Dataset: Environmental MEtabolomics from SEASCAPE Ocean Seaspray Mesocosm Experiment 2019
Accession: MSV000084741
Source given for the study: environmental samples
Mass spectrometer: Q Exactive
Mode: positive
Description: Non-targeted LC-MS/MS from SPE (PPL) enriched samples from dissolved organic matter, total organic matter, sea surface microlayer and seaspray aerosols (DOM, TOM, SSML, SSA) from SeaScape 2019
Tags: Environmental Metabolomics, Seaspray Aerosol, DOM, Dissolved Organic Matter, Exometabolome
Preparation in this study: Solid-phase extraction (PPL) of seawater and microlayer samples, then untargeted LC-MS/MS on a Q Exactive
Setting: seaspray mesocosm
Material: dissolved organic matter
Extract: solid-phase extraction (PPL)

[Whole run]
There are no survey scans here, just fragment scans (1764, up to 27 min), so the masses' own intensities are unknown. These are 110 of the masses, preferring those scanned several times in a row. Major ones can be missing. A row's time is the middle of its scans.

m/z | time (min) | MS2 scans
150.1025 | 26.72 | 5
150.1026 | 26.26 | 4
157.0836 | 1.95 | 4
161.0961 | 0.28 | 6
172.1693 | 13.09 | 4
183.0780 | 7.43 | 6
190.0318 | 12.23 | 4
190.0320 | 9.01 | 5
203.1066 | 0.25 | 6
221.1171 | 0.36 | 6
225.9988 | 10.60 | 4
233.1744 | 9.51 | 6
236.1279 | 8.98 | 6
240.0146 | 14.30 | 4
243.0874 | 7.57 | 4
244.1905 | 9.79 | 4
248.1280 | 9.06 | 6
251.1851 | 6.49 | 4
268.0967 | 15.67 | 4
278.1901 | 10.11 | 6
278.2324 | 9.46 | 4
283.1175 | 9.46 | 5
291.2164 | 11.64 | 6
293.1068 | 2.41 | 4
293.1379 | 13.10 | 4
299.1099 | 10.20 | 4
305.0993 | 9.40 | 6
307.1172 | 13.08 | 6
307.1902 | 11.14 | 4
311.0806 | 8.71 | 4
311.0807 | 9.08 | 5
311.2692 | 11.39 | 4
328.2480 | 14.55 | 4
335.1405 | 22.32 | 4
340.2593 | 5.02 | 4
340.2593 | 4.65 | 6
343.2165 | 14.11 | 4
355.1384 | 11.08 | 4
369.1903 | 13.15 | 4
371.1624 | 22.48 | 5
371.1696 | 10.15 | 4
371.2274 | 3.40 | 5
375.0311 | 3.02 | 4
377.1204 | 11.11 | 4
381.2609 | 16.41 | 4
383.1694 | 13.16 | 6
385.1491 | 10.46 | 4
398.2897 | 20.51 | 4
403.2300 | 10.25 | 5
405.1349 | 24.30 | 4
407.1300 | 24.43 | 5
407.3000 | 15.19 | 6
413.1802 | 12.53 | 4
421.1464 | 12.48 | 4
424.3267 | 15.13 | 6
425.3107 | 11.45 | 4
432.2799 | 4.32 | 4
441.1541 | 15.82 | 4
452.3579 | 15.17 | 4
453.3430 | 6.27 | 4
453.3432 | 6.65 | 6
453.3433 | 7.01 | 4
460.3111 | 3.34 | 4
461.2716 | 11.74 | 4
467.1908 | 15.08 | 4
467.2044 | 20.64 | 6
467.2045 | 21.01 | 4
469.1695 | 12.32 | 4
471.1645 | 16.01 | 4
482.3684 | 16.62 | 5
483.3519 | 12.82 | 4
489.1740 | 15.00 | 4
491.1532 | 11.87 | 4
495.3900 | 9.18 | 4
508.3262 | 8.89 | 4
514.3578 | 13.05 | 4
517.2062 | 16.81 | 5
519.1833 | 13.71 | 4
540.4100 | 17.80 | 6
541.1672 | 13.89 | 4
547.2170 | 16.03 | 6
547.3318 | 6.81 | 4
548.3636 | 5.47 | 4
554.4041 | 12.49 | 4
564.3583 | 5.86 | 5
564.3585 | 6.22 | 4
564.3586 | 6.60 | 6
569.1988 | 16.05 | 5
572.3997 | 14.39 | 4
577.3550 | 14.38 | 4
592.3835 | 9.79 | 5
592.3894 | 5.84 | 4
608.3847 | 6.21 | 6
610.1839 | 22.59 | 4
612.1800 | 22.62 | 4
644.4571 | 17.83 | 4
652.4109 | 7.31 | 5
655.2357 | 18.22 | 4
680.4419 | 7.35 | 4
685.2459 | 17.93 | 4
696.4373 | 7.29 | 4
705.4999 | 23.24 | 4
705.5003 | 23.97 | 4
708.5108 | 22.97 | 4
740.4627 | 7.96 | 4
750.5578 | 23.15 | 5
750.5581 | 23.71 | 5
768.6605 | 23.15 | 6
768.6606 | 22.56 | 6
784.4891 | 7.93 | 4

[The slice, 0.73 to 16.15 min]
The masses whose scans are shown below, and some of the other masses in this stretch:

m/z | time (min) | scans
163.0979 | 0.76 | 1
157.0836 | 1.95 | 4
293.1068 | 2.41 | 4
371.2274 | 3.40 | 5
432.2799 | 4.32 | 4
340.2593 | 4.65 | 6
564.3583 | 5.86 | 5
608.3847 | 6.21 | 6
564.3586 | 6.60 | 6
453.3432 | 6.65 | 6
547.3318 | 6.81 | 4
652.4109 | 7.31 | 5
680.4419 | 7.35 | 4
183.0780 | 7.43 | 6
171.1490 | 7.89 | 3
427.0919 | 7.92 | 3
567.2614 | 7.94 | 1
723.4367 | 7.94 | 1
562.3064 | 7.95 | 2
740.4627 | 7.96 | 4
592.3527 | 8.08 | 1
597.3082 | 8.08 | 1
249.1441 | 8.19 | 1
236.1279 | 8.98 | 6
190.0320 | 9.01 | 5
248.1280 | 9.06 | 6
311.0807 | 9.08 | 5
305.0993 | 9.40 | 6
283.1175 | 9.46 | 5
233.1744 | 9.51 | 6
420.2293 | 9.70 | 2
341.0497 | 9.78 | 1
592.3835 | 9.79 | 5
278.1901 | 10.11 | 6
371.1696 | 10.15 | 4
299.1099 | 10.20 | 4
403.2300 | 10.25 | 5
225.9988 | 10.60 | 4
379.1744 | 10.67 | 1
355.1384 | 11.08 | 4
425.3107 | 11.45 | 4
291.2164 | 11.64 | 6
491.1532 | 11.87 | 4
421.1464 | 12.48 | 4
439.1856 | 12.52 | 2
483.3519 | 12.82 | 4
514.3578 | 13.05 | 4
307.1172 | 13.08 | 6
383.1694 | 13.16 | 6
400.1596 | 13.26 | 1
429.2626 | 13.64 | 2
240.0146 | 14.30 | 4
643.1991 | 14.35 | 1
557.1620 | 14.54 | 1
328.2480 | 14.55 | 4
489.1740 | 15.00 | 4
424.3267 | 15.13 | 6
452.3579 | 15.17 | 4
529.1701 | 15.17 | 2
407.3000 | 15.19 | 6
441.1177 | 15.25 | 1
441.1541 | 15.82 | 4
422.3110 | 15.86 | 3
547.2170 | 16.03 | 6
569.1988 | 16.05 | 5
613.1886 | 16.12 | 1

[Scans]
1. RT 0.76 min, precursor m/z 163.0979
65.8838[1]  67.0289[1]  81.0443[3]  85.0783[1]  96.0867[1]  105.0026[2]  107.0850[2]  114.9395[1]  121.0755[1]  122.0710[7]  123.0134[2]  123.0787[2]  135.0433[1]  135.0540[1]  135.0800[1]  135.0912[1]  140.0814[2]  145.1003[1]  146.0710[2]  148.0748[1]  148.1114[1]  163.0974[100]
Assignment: Tentative composition C8H11N4+. Confidence 0.83.
Peak assignments: 163.0974: C8H11N4+ (precursor); 148.0748: C7H8N4+•; 146.0710: C8H8N3+ loss of NH3; 123.0787: C6H9N3+•; 122.0710: C6H8N3+ loss of C2H3N; 121.0755: C7H9N2+ loss of CH2N2; 81.0443: C4H5N2+ loss of C4H6N2; 67.0289: C3H3N2+ loss of C5H8N2

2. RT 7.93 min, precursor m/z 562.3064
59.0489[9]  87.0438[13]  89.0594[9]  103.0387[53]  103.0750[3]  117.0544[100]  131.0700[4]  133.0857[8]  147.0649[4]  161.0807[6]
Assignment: Tentatively COC(=O)COCCOCCOCCOCCOCCOCCOCCOCCOCCOCC(=O)O (C23H44O14, [M+NH4]+). Confidence 0.63. Class: Carboxylic acids and derivatives.
Peak assignments: 161.0807: C7H13O4+; 133.0857: C6H13O3+; 131.0700: C6H11O3+; 117.0544: C5H9O3+; 103.0387: C4H7O3+; 89.0594: C4H9O2+; 87.0438: C4H7O2+; 59.0489: C3H7O+
Ranked candidates for C23H44O14 [M+NH4]+: COC(=O)COCCOCCOCCOCCOCCOCCOCCOCCOCCOCC(=O)O 0.63; other 0.37

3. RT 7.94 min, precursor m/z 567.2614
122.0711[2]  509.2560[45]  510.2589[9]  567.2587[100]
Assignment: Elutes with scan 2, and the two masses fit one molecule, C23H44O14, as [M+NH4]+ there and [M+Na]+ here. Tentatively COC(=O)COCCOCCOCCOCCOCCOCCOCCOCCOCCOCC(=O)O (C23H44O14, [M+Na]+). Another ion of the same compound would help confirm this. Confidence 0.57.
Peak assignments: 567.2587: C23H44NaO14+ (precursor); 509.2560: C21H42NaO12+ loss of C2H2O2

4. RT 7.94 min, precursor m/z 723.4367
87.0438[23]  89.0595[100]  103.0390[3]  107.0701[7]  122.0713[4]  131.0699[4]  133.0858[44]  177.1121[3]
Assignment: HO-PEG16-OH, OCCOCCOCCOCCOCCOCCOCCOCCOCCOCCOCCOCCOCCOCCOCCOCCO; C32H66O17, [M+H]+. No standard was run. Confidence 0.95.
Peak assignments: 133.0858: C6H13O3+; 107.0701: C4H11O3+; 89.0595: C4H9O2+; 87.0438: C4H7O2+
Ranked candidates for C32H66O17 [M+H]+: HO-PEG16-OH, OCCOCCOCCOCCOCCOCCOCCOCCOCCOCCOCCOCCOCCOCCOCCOCCO 0.95; other 0.05

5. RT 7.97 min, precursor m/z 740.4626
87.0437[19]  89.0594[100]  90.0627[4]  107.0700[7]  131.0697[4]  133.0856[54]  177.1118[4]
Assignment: Appears at about the same time as scan 4, and together they fit one molecule, C32H66O17, as [M+H]+ there and [M+NH4]+ here. [M+NH4]+ of C32H66O17, probably HO-PEG16-OH, OCCOCCOCCOCCOCCOCCOCCOCCOCCOCCOCCOCCOCCOCCOCCOCCO. Confidence 0.84.
Peak assignments: 177.1118: C8H17O4+; 133.0856: C6H13O3+; 131.0697: C6H11O3+; 107.0700: C4H11O3+; 89.0594: C4H9O2+; 87.0437: C4H7O2+
Ranked candidates for C32H66O17 [M+NH4]+: HO-PEG16-OH, OCCOCCOCCOCCOCCOCCOCCOCCOCCOCCOCCOCCOCCOCCOCCOCCO 0.84; other 0.16

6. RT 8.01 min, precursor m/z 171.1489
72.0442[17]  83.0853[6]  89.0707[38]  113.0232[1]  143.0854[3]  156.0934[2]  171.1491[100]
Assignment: Likely formula C9H18N2O ([M+H]+, ion C9H19N2O+). Confidence 0.89.
Peak assignments: 171.1491: C9H19N2O+ (precursor); 89.0707: C3H9N2O+ loss of C6H10; 83.0853: C6H11+ loss of C3H8N2O; 72.0442: C3H6NO+ loss of C6H13N
Ranked candidates for C9H18N2O [M+H]+: 3-Cyclohexyl-1,1-dimethylurea, CN(C)C(=O)NC1CCCCC1 0.28; other 0.72

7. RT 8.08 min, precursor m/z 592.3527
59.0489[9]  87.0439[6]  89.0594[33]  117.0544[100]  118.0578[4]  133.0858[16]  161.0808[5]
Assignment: [M+NH4]+ of C25H50O14, probably COC(=O)COCCOCCOCCOCCOCCOCCOCCOCCOCCOCCOCCO. Confidence 0.73.
Peak assignments: 161.0808: C7H13O4+; 133.0858: C6H13O3+; 117.0544: C5H9O3+; 89.0594: C4H9O2+; 87.0439: C4H7O2+; 59.0489: C3H7O+
Ranked candidates for C25H50O14 [M+NH4]+: COC(=O)COCCOCCOCCOCCOCCOCCOCCOCCOCCOCCOCCO 0.73; other 0.27

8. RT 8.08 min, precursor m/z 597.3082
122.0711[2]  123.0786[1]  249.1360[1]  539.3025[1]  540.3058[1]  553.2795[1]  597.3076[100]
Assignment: Comes out with scan 7, and together they fit one molecule, C25H50O14, as [M+NH4]+ there and [M+Na]+ here. The ion is then C25H50NaO14+.

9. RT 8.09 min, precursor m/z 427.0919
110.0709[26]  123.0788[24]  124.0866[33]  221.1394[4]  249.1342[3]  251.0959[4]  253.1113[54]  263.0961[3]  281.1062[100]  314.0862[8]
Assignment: Tentative formulas, best first: C16H19N4O8S+, score 0.17. Small ions: 124.0866 C6H10N3+, 110.0709 C5H8N3+. Possible markers: 110.0709 (histidine immonium).

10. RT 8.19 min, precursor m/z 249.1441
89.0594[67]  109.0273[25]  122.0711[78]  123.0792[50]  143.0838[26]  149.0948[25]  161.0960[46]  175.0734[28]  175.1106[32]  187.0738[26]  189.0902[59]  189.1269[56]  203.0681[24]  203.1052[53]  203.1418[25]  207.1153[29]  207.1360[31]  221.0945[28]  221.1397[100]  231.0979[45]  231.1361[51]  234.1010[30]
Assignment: Tentative composition C10H21N2O5+. A better scan would help confirm this.

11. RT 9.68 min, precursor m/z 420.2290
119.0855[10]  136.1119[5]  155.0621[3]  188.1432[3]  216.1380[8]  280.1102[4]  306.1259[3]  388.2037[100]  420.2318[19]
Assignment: Tentative formulas, best first: C23H35NO4P+, score 0.22. Precursor loses CH4O to 388.2037. Small ions: 119.0855 C9H11+.

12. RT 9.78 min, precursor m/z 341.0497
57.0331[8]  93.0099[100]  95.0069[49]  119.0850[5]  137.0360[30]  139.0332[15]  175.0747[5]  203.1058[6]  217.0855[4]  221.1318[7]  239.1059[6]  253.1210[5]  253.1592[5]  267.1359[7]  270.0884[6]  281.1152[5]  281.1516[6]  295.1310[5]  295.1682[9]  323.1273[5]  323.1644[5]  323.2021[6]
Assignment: Small ions: 119.0850 C9H11+, 57.0331 C3H5O+.

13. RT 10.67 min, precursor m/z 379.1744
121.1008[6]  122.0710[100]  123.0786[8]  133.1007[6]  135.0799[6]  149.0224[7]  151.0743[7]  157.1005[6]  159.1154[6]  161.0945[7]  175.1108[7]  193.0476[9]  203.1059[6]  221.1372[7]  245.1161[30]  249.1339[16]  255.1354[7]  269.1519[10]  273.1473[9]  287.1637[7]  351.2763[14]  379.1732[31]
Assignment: The ion is C20H27O7+. A better scan would help confirm this.

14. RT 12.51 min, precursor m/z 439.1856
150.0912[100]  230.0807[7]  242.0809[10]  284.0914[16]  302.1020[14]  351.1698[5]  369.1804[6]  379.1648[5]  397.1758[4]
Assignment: The ion is C24H27N2O6+. Confidence 0.95.
Peak assignments: 397.1758: C22H25N2O5+ loss of C2H2O; 379.1648: C22H23N2O4+ loss of C2H4O2; 369.1804: C21H25N2O4+ loss of C3H2O2; 351.1698: C21H23N2O3+ loss of C3H4O3; 302.1020: C16H16NO5+; 284.0914: C16H14NO4+; 242.0809: C14H12NO3+; 230.0807: C13H12NO3+; 150.0912: C9H12NO+

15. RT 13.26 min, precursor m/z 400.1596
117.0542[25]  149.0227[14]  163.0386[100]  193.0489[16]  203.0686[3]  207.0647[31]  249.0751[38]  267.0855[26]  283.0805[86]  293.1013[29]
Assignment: Likely formula C18H22O9 ([M+NH4]+, ion C18H26NO9+). Confidence 0.94.
Peak assignments: 293.1013: C15H17O6+; 283.0805: C13H15O7+; 267.0855: C13H15O6+; 249.0751: C13H13O5+; 207.0647: C11H11O4+; 193.0489: C10H9O4+; 163.0386: C9H7O3+; 149.0227: C8H5O3+; 117.0542: C5H9O3+

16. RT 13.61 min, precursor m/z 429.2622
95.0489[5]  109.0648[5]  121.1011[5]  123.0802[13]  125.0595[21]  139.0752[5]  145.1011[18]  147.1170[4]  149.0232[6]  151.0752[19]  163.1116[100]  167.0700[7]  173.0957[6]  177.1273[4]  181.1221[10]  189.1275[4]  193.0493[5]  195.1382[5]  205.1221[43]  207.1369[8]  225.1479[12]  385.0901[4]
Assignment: Tentative composition C26H37O5+. Confidence 0.65.
Peak assignments: 225.1479: C13H21O3+; 207.1369: C13H19O2+; 205.1221: C13H17O2+; 195.1382: C12H19O2+; 193.0493: C10H9O4+; 189.1275: C13H17O+; 181.1221: C11H17O2+; 177.1273: C12H17O+; 173.0957: C12H13O+; 167.0700: C9H11O3+; 163.1116: C11H15O+; 151.0752: C9H11O2+; 149.0232: C8H5O3+; 147.1170: C11H15+; 145.1011: C11H13+; 139.0752: C8H11O2+; 125.0595: C7H9O2+; 123.0802: C8H11O+; 121.1011: C9H13+; 109.0648: C7H9O+; 95.0489: C6H7O+

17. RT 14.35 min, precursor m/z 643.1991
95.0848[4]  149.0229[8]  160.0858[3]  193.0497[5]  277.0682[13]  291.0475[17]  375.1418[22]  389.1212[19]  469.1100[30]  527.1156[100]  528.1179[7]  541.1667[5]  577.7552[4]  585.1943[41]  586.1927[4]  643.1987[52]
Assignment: Likely formula C30H36O14 ([M+Na]+, ion C30H36NaO14+). Confidence 0.91.
Peak assignments: 643.1987: C30H36NaO14+ (precursor); 541.1667: C26H30NaO11+; 527.1156: C24H24NaO12+; 469.1100: C22H22NaO10+; 389.1212: C18H22NaO8+; 375.1418: C18H24NaO7+; 291.0475: C12H12NaO7+; 277.0682: C12H14NaO6+; 193.0497: C10H9O4+; 149.0229: C8H5O3+

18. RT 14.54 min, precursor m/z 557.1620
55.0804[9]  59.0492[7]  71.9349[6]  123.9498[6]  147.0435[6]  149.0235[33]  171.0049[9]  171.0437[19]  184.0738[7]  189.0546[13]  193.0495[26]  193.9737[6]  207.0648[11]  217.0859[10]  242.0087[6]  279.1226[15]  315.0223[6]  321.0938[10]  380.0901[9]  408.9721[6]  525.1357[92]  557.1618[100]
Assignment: Likely formula C26H30O12 ([M+Na]+, ion C26H30NaO12+). Confidence 0.91.
Peak assignments: 557.1618: C26H30NaO12+ (precursor); 525.1357: C25H26NaO11+ loss of CH4O; 321.0938: C14H18NaO7+; 279.1226: C15H19O5+; 217.0859: C13H13O3+; 207.0648: C11H11O4+; 193.0495: C10H9O4+; 189.0546: C11H9O3+; 171.0437: C11H7O2+; 149.0235: C8H5O3+; 147.0435: C9H7O2+; 59.0492: C3H7O+

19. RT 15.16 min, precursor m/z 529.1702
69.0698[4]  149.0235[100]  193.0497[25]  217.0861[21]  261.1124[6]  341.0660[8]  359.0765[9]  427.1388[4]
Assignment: Tentative composition C27H29O11+. Confidence 0.65.
Peak assignments: 427.1388: C23H23O8+; 359.0765: C18H15O8+; 341.0660: C18H13O7+; 261.1124: C15H17O4+; 217.0861: C13H13O3+; 193.0497: C10H9O4+; 149.0235: C8H5O3+

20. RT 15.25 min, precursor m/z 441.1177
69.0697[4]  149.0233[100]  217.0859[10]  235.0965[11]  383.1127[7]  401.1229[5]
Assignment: Tentative composition C23H21O9+. Confidence 0.61.
Peak assignments: 383.1127: C21H19O7+ loss of C2H2O2; 235.0965: C13H15O4+; 217.0859: C13H13O3+; 149.0233: C8H5O3+; 69.0697: C5H9+

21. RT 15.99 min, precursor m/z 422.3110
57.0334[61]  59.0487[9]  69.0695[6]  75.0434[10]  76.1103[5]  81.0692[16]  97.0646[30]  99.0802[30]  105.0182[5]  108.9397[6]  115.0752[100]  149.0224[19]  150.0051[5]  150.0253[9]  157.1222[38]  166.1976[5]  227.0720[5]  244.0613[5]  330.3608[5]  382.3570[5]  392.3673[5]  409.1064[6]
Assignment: Likely formula C21H40O7 ([M+NH4]+, ion C21H44NO7+). Confidence 0.90.
Peak assignments: 157.1222: C9H17O2+; 149.0224: C8H5O3+; 115.0752: C6H11O2+; 105.0182: C3H5O4+; 99.0802: C6H11O+; 97.0646: C6H9O+; 81.0692: C6H9+; 75.0434: C3H7O2+; 69.0695: C5H9+; 59.0487: C3H7O+; 57.0334: C3H5O+

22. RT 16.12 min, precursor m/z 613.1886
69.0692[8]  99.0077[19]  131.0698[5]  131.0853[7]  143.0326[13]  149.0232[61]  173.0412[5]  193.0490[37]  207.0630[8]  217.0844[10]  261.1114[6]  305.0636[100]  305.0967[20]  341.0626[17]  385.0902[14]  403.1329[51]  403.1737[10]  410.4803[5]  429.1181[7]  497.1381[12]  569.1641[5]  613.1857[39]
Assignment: Small ions: 131.0853 C10H11+, 99.0077 C4H3O3+.

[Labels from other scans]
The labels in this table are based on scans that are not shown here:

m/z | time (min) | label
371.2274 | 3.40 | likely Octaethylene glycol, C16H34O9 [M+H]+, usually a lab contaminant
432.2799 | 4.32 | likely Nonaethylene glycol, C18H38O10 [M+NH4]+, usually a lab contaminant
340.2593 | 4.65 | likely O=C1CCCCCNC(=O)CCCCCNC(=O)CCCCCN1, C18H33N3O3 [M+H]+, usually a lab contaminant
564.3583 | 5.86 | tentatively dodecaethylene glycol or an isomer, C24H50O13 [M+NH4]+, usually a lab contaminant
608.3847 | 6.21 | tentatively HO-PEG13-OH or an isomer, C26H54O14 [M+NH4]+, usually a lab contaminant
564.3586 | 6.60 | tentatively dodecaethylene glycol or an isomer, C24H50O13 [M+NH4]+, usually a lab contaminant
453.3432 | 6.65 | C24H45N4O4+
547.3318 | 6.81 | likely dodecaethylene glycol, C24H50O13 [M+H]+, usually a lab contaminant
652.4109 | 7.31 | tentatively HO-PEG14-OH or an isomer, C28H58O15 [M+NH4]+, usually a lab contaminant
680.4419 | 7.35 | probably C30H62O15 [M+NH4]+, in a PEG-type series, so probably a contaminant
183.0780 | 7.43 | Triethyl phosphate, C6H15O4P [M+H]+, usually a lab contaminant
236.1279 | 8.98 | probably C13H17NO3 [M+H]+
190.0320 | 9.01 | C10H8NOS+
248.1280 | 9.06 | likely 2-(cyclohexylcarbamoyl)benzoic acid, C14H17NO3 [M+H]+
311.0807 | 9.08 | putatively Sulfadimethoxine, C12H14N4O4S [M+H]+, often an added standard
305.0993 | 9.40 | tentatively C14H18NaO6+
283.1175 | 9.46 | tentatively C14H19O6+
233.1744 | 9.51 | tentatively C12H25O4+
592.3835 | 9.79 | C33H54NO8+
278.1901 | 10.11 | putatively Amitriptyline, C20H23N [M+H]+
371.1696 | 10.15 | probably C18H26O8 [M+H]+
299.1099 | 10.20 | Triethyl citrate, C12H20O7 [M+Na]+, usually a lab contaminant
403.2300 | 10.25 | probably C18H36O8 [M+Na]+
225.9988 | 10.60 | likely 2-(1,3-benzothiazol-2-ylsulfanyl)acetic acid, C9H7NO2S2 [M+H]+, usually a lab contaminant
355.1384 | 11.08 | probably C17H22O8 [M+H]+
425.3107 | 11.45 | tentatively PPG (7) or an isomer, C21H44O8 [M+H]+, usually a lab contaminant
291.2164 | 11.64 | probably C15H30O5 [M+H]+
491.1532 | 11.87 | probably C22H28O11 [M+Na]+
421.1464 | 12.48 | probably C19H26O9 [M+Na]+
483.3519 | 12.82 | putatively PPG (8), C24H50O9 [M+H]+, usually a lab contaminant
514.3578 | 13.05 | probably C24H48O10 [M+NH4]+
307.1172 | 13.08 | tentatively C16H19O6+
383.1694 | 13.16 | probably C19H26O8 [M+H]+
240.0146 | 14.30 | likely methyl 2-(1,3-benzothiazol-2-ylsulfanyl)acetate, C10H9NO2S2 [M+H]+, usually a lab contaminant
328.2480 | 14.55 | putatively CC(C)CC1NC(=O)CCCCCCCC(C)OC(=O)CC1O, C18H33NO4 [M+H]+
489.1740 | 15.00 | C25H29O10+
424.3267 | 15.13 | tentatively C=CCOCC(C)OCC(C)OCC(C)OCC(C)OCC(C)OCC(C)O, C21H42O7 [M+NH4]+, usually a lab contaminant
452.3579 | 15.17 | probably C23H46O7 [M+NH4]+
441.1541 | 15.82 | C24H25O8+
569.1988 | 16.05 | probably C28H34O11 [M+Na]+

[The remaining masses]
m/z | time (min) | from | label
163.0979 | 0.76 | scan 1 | tentatively C8H11N4+
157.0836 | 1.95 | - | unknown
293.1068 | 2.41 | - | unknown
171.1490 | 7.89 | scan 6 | probably C9H18N2O [M+H]+
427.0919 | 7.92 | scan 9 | unknown
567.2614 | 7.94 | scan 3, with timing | probably [M+Na]+ of the molecule that gives 562.3064 (tentatively COC(=O)COCCOCCOCCOCCOCCOCCOCCOCCOCCOCC(=O)O), usually a lab contaminant
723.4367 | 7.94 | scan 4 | HO-PEG16-OH, C32H66O17 [M+H]+, usually a lab contaminant
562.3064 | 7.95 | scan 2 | tentatively COC(=O)COCCOCCOCCOCCOCCOCCOCCOCCOCCOCC(=O)O, C23H44O14 [M+NH4]+, usually a lab contaminant
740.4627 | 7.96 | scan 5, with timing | probably [M+NH4]+ of the molecule that gives 723.4367 (HO-PEG16-OH), usually a lab contaminant
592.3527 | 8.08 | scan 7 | likely COC(=O)COCCOCCOCCOCCOCCOCCOCCOCCOCCOCCOCCO, C25H50O14 [M+NH4]+, usually a lab contaminant
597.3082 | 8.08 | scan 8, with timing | probably [M+Na]+ of the molecule that gives 592.3527 (likely COC(=O)COCCOCCOCCOCCOCCOCCOCCOCCOCCOCCOCCO), usually a lab contaminant
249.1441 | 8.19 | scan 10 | tentatively C10H21N2O5+
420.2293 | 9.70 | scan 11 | unknown
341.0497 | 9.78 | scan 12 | unknown
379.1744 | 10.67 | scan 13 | probably C20H27O7+
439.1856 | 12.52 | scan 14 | C24H27N2O6+
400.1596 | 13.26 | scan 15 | probably C18H22O9 [M+NH4]+
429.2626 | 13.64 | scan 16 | tentatively C26H37O5+
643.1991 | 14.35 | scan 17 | probably C30H36O14 [M+Na]+
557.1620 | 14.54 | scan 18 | probably C26H30O12 [M+Na]+
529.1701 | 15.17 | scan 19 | tentatively C27H29O11+
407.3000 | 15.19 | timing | probably [M+H]+ of the molecule that gives 424.3267 (tentatively C=CCOCC(C)OCC(C)OCC(C)OCC(C)OCC(C)OCC(C)O), usually a lab contaminant
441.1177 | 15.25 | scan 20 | tentatively C23H21O9+
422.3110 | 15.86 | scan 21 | probably C21H40O7 [M+NH4]+
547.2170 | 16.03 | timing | probably [M+H]+ of the molecule that gives 569.1988 (C28H34O11)
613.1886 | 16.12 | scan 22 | unknown

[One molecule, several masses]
- At 7.94 min, 2 masses probably come from one molecule, HO-PEG16-OH (C32H66O17), usually a lab contaminant: 723.4367 [M+H]+ and 740.4627 [M+NH4]+.
- At 7.95 min, 2 masses probably come from one molecule, tentatively COC(=O)COCCOCCOCCOCCOCCOCCOCCOCCOCCOCC(=O)O (C23H44O14), usually a lab contaminant: 562.3064 [M+NH4]+ and 567.2614 [M+Na]+.
- At 8.08 min, 2 masses probably come from one molecule, likely COC(=O)COCCOCCOCCOCCOCCOCCOCCOCCOCCOCCOCCO (C25H50O14), usually a lab contaminant: 592.3527 [M+NH4]+ and 597.3082 [M+Na]+.
- At 15.13 min, 2 masses probably come from one molecule, tentatively C=CCOCC(C)OCC(C)OCC(C)OCC(C)OCC(C)OCC(C)O (C21H42O7), usually a lab contaminant: 424.3267 [M+NH4]+ and 407.3000 [M+H]+.
- At 16.05 min, 2 masses probably come from one molecule, C28H34O11: 569.1988 [M+Na]+ and 547.2170 [M+H]+.